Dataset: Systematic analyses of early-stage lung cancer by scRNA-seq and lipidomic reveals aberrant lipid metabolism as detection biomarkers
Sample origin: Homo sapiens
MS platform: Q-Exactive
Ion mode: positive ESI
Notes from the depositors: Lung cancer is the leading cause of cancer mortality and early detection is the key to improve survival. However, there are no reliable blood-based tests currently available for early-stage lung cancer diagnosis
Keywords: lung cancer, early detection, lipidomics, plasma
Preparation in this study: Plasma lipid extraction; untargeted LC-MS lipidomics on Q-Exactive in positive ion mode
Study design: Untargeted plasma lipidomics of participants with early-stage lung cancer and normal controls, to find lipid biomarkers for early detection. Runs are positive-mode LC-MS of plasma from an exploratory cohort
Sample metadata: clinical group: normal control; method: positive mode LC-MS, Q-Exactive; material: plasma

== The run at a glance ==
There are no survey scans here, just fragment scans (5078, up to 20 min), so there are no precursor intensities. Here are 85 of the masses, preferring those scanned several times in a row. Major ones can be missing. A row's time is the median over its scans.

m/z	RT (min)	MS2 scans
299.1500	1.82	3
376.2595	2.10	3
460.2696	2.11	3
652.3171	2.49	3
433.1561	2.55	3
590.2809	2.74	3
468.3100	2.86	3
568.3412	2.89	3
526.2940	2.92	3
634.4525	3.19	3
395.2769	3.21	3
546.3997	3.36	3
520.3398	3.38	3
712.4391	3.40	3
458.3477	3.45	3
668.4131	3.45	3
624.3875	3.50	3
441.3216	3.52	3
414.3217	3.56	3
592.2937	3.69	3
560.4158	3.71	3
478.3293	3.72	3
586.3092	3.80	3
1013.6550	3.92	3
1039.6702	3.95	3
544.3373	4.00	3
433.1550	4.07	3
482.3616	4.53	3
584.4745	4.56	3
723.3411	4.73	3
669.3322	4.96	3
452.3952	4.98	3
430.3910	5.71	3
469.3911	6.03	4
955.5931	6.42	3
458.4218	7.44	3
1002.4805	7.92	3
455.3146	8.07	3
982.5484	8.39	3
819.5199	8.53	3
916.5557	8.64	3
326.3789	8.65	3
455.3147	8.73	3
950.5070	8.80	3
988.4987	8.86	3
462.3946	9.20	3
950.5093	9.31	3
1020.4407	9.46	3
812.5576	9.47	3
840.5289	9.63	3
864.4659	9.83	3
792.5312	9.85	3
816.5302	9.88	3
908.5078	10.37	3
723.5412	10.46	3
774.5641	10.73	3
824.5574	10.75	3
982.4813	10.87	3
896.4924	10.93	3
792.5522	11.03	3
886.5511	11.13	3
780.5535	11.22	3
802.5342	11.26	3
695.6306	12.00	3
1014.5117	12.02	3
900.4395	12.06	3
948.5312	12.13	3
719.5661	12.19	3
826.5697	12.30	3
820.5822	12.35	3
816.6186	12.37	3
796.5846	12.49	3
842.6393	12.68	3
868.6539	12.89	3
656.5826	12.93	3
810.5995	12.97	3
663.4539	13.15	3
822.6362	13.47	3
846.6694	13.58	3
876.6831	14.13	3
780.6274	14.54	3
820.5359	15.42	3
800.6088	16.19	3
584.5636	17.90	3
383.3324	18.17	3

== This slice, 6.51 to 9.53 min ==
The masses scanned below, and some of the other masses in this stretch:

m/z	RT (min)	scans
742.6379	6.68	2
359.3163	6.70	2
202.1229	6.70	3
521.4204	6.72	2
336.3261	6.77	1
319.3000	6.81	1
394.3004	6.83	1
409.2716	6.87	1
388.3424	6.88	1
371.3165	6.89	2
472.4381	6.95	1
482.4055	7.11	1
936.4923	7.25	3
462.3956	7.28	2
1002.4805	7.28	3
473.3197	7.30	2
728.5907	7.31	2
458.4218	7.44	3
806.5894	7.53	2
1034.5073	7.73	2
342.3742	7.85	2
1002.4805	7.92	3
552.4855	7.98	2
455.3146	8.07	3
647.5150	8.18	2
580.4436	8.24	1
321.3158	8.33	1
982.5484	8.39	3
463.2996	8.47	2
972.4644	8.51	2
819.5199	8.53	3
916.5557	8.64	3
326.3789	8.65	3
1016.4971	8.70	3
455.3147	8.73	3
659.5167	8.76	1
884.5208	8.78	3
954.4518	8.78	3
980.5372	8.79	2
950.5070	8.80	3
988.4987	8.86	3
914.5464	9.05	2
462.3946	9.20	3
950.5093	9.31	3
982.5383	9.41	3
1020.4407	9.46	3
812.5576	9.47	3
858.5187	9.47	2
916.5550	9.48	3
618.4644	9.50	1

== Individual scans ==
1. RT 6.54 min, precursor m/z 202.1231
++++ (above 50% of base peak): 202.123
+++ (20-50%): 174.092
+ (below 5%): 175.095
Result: The ion is C13H16NO+. Class: Quinolines and derivatives.
Annotated peaks: m/z 202.123 C13H16NO+ precursor | m/z 174.092 C11H12NO+ (C2H4 lost)

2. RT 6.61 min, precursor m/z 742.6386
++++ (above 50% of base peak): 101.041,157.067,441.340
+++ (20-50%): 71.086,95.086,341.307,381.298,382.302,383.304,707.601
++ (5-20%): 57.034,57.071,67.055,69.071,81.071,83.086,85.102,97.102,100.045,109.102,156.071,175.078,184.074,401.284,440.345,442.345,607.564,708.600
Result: Level 4: C47H84NO5+.
Annotated peaks: m/z 708.600 C46H78NO4+ | m/z 707.601 C47H79O4+ (H2O + NH3 lost) | m/z 441.340 C29H45O3+ | m/z 401.284 C29H37O+ | m/z 341.307 C21H41O3+ | m/z 175.078 C11H11O2+ | m/z 157.067 C11H9O+ | m/z 109.102 C8H13+ | m/z 97.102 C7H13+ | m/z 95.086 C7H11+ | m/z 85.102 C6H13+ | m/z 83.086 C6H11+ | m/z 81.071 C6H9+ | m/z 71.086 C5H11+ | m/z 69.071 C5H9+ | m/z 67.055 C5H7+ | m/z 57.071 C4H9+ | m/z 57.034 C3H5O+

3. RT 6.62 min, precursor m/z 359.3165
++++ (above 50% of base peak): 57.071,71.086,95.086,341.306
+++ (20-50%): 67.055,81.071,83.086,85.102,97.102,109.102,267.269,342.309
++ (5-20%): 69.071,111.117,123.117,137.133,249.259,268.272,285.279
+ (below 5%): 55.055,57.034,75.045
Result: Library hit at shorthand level: MG 18:0 | C21H42O4 | [M+H]+. (monoacylglycerol).
Annotated peaks: m/z 341.306 C21H41O3+ (H2O lost) | m/z 285.279 C18H37O2+ (C3H6O2 lost) | m/z 267.269 C18H35O+ (C3H8O3 lost) | m/z 249.259 C18H33+ | m/z 137.133 C10H17+ | m/z 123.117 C9H15+ | m/z 111.117 C8H15+ | m/z 109.102 C8H13+ | m/z 97.102 C7H13+ | m/z 95.086 C7H11+ | m/z 85.102 C6H13+ | m/z 83.086 C6H11+ | m/z 81.071 C6H9+ | m/z 75.045 C3H7O2+ | m/z 71.086 C5H11+ | m/z 69.071 C5H9+ | m/z 67.055 C5H7+ | m/z 57.071 C4H9+ | m/z 57.034 C3H5O+ | m/z 55.055 C4H7+

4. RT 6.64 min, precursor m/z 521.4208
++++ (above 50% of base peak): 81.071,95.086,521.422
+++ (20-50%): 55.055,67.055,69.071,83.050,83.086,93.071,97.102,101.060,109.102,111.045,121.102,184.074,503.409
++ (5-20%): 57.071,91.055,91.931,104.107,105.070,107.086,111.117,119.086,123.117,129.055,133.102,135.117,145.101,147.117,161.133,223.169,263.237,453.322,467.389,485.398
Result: Formula only (level 4): C32H56O5, [M+H]+.
Annotated peaks: m/z 521.422 C32H57O5+ precursor | m/z 503.409 C32H55O4+ (H2O lost) | m/z 485.398 C32H53O3+ (2 H2O lost) | m/z 467.389 C32H51O2+ (3 H2O lost) | m/z 263.237 C18H31O+ | m/z 223.169 C14H23O2+ | m/z 161.133 C12H17+ | m/z 147.117 C11H15+ | m/z 145.101 C11H13+ | m/z 135.117 C10H15+ | m/z 133.102 C10H13+ | m/z 129.055 C6H9O3+ | m/z 123.117 C9H15+ | m/z 121.102 C9H13+ | m/z 119.086 C9H11+ | m/z 111.117 C8H15+ | m/z 111.045 C6H7O2+ | m/z 109.102 C8H13+ | m/z 107.086 C8H11+ | m/z 105.070 C8H9+ | m/z 101.060 C5H9O2+ | m/z 97.102 C7H13+ | m/z 95.086 C7H11+ | m/z 93.071 C7H9+ | m/z 91.055 C7H7+ | m/z 83.086 C6H11+ | m/z 83.050 C5H7O+ | m/z 81.071 C6H9+ | m/z 69.071 C5H9+ | m/z 67.055 C5H7+ | m/z 57.071 C4H9+ | m/z 55.055 C4H7+

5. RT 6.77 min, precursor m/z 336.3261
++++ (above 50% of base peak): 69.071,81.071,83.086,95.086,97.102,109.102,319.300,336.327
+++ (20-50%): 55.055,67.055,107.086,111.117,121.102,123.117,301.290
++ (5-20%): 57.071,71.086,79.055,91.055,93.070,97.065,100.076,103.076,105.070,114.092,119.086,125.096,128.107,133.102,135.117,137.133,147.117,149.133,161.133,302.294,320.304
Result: A weak lead: FA 22:2 amide, C22H41NO, [M+H]+.
Annotated peaks: m/z 336.327 C22H42NO+ precursor | m/z 319.300 C22H39O+ (NH3 lost) | m/z 301.290 C22H37+ (H2O + NH3 lost) | m/z 161.133 C12H17+ | m/z 149.133 C11H17+ | m/z 147.117 C11H15+ | m/z 137.133 C10H17+ | m/z 135.117 C10H15+ | m/z 133.102 C10H13+ | m/z 128.107 C7H14NO+ | m/z 125.096 C8H13O+ | m/z 123.117 C9H15+ | m/z 121.102 C9H13+ | m/z 119.086 C9H11+ | m/z 114.092 C6H12NO+ | m/z 111.117 C8H15+ | m/z 109.102 C8H13+ | m/z 107.086 C8H11+ | m/z 105.070 C8H9+ | m/z 100.076 C5H10NO+ | m/z 97.102 C7H13+ | m/z 97.065 C6H9O+ | m/z 95.086 C7H11+ | m/z 93.070 C7H9+ | m/z 91.055 C7H7+ | m/z 83.086 C6H11+ | m/z 81.071 C6H9+ | m/z 79.055 C6H7+ | m/z 71.086 C5H11+ | m/z 69.071 C5H9+ | m/z 67.055 C5H7+ | m/z 57.071 C4H9+ | m/z 55.055 C4H7+

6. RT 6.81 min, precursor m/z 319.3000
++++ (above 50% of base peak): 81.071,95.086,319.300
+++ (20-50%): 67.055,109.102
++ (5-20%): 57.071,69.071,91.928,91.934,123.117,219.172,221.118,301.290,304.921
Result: Comes out with scan 5, and together they fit one molecule, C22H41NO, as [M+H]+ there and [M+H-NH3]+ here. That would make the ion C22H39O+.
Annotated peaks: m/z 319.300 C22H39O+ precursor | m/z 301.290 C22H37+ (H2O lost) | m/z 123.117 C9H15+ | m/z 109.102 C8H13+ | m/z 95.086 C7H11+ | m/z 81.071 C6H9+ | m/z 69.071 C5H9+ | m/z 67.055 C5H7+ | m/z 57.071 C4H9+

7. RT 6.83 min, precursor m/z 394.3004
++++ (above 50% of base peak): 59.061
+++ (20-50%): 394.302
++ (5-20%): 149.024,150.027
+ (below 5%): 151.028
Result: The ion is C22H42NaO4+. The selected precursor is its M+1 isotope peak.

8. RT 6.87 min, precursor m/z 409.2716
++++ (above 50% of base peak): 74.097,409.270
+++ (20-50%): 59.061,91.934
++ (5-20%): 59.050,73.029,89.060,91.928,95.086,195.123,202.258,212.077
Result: The ion is C22H42KO4+. This ion alone may not settle the call. Some main peaks are unassigned, so the spectrum may be mixed.

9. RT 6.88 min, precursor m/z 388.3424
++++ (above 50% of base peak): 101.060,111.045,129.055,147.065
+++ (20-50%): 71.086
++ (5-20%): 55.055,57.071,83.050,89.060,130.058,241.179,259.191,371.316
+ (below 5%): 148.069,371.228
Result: [M+NH4]+ of C22H42O4: Di(2-ethylhexyl) adipate, CCCCC(CC)COC(=O)CCCCC(=O)OCC(CC)CCCC. Class: Fatty Acyls.
Candidates for C22H42O4 [M+NH4]+, with the chance of each: Di(2-ethylhexyl) adipate, CCCCC(CC)COC(=O)CCCCC(=O)OCC(CC)CCCC, p=92% | none of these, p=8%
Annotated peaks: m/z 371.316 C22H43O4+ (NH3 lost) | m/z 259.191 C14H27O4+ | m/z 147.065 C6H11O4+ | m/z 129.055 C6H9O3+ | m/z 111.045 C6H7O2+ | m/z 101.060 C5H9O2+ | m/z 83.050 C5H7O+ | m/z 71.086 C5H11+ | m/z 57.071 C4H9+ | m/z 55.055 C4H7+

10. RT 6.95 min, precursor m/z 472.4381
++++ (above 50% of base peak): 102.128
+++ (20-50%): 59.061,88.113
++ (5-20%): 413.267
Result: Small ions: 102.128 C6H16N+, 88.113 C5H14N+, 59.061 C2H7N2+. Candidate ion formulas, none certain: C29H54N5+, score 0.13. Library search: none.

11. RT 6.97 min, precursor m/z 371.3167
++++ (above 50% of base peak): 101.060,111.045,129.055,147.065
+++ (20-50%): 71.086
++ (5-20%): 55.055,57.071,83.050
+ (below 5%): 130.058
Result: Elutes with scan 9, and the two masses fit one molecule, C22H42O4, as [M+NH4]+ there and [M+H]+ here. [M+H]+ of Di(2-ethylhexyl) adipate (C22H42O4); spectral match. CCCCC(CC)COC(=O)CCCCC(=O)OCC(CC)CCCC. Class: Fatty Acyls.
Annotated peaks: m/z 147.065 C6H11O4+ | m/z 129.055 C6H9O3+ | m/z 111.045 C6H7O2+ | m/z 101.060 C5H9O2+ | m/z 83.050 C5H7O+ | m/z 71.086 C5H11+ | m/z 57.071 C4H9+ | m/z 55.055 C4H7+

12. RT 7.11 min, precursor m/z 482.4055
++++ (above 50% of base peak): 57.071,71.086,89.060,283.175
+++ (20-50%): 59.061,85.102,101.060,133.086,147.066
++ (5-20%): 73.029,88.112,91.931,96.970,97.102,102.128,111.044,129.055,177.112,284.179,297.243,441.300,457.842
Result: Likely formula C25H52O7 ([M+NH4]+, ion C25H56NO7+). Class: Organooxygen compounds.
Candidates for C25H52O7 [M+NH4]+, with the chance of each: CCCCCCCCCCCCCOCCOCCOCCOCCOCCOCCO, p=14% | CC(C)CCCCCCCCCCOCCOCCOCCOCCOCCOCCO, p=7% | none of these, p=79%
Annotated peaks: m/z 283.175 C12H27O7+ | m/z 147.066 C6H11O4+ | m/z 129.055 C6H9O3+ | m/z 111.044 C6H7O2+ | m/z 101.060 C5H9O2+ | m/z 97.102 C7H13+ | m/z 85.102 C6H13+ | m/z 73.029 C3H5O2+ | m/z 71.086 C5H11+ | m/z 57.071 C4H9+

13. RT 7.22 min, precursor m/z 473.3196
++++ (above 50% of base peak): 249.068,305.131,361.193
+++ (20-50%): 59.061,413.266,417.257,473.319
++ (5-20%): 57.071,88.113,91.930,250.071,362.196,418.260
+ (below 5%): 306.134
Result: Likely formula C29H45O3P ([M+H]+, ion C29H46O3P+). Class: Benzene and substituted derivatives.
Candidates for C29H45O3P [M+H]+, with the chance of each: CC(C)(C)c1ccc(OP(C)(=O)Oc2ccc(C(C)(C)C)cc2C(C)(C)C)c(C(C)(C)C)c1, p=25% | bis(2,4-ditert-butylphenyl) methyl phosphite, COP(Oc1ccc(C(C)(C)C)cc1C(C)(C)C)Oc1ccc(C(C)(C)C)cc1C(C)(C)C, p=14% | Cc1cc(C(C)(C)C)c(OP(O)Oc2ccc(C(C)(C)C)cc2C(C)(C)C)c(C(C)(C)C)c1, p=11% | none of these, p=50%
Annotated peaks: m/z 473.319 C29H46O3P+ precursor | m/z 417.257 C25H38O3P+ (C4H8 lost) | m/z 361.193 C21H30O3P+ | m/z 305.131 C17H22O3P+ | m/z 249.068 C13H14O3P+ | m/z 57.071 C4H9+

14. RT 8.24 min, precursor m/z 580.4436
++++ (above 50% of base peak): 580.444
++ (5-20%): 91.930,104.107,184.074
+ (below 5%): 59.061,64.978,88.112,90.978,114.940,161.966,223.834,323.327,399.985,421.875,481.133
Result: Small ions: 104.107 C5H14NO+, 88.112 C5H14N+, 59.061 C2H7N2+. Possible markers: 104.107 (choline). Formula: undetermined. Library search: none.

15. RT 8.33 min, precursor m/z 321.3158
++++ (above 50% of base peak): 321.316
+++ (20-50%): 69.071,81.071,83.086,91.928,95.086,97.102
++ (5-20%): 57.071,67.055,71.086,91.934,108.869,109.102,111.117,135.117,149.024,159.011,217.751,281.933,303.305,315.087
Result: The ion is C22H41O+. Possibly formed in the source.
Annotated peaks: m/z 321.316 C22H41O+ precursor | m/z 303.305 C22H39+ (H2O lost) | m/z 135.117 C10H15+ | m/z 111.117 C8H15+ | m/z 109.102 C8H13+ | m/z 97.102 C7H13+ | m/z 95.086 C7H11+ | m/z 83.086 C6H11+ | m/z 81.071 C6H9+ | m/z 71.086 C5H11+ | m/z 69.071 C5H9+ | m/z 67.055 C5H7+ | m/z 57.071 C4H9+

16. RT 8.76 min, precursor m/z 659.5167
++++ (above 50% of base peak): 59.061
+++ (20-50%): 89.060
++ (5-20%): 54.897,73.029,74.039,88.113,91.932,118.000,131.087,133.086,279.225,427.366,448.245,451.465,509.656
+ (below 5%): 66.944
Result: Small ions: 131.087 C10H11+, 89.060 C4H9O2+, 88.113 C5H14N+, 73.029 C3H5O2+, 59.061 C2H7N2+. Possible markers: 89.060 (polyethylene glycol unit). Formula: undetermined. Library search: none.

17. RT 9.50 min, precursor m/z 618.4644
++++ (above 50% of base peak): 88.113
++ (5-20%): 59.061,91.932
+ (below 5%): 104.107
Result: Small ions: 88.113 C5H14N+, 59.061 C2H7N2+. Formula: undetermined. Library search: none.

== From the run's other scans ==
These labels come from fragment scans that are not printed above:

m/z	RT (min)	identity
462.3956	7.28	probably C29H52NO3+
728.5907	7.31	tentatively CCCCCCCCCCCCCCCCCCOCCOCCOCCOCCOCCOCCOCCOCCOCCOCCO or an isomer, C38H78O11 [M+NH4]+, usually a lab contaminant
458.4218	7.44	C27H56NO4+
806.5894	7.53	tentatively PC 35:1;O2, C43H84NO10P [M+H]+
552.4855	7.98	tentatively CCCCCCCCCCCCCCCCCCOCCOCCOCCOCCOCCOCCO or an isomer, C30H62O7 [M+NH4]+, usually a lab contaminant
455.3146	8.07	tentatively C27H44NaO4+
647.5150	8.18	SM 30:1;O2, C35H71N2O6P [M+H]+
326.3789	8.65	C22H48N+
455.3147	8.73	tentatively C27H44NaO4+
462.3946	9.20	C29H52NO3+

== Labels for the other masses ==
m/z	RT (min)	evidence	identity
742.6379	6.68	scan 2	C47H84NO5+
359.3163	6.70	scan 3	putatively MG 18:0, C21H42O4 [M+H]+
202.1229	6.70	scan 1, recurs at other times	C13H16NO+ (perhaps background, or a peak's tail)
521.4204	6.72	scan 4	probably C32H56O5 [M+H]+
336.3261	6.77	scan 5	tentatively FA 22:2 amide, C22H41NO [M+H]+, usually a lab contaminant
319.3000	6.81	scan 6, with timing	probably [M+H-NH3]+ of the molecule that gives 336.3261 (tentatively FA 22:2 amide), usually a lab contaminant
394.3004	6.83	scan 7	perhaps an isotope peak of C22H42NaO4+
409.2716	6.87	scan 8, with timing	probably [M+K]+ of the molecule that gives 371.3165 (putatively Di(2-ethylhexyl) adipate), usually a lab contaminant
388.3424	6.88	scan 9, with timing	probably [M+NH4]+ of the molecule that gives 371.3165 (putatively Di(2-ethylhexyl) adipate), usually a lab contaminant
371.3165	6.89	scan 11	putatively Di(2-ethylhexyl) adipate, C22H42O4 [M+H]+, usually a lab contaminant
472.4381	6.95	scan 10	unknown
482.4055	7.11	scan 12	probably C25H52O7 [M+NH4]+
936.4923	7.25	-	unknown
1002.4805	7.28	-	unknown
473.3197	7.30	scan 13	probably C29H45O3P [M+H]+
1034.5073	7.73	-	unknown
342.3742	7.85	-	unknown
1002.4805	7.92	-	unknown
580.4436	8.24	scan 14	unknown
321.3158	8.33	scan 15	C22H41O+
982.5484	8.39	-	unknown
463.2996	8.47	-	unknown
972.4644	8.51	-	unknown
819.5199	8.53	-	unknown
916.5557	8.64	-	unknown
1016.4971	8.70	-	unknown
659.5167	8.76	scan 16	unknown
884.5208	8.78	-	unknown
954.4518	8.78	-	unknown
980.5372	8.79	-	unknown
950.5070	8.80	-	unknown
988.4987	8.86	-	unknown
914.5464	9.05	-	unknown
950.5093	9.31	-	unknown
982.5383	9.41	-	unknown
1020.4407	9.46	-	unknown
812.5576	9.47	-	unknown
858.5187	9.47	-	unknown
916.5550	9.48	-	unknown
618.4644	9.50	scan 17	unknown

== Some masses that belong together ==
- At 6.77 min, 2 masses probably come from one molecule, tentatively FA 22:2 amide (C22H41NO), usually a lab contaminant: 336.3261 [M+H]+ and 319.3000 [M+H-NH3]+.
- At 6.89 min, 3 masses probably come from one molecule, putatively Di(2-ethylhexyl) adipate (C22H42O4), usually a lab contaminant: 371.3165 [M+H]+, 388.3424 [M+NH4]+ and 409.2716 [M+K]+.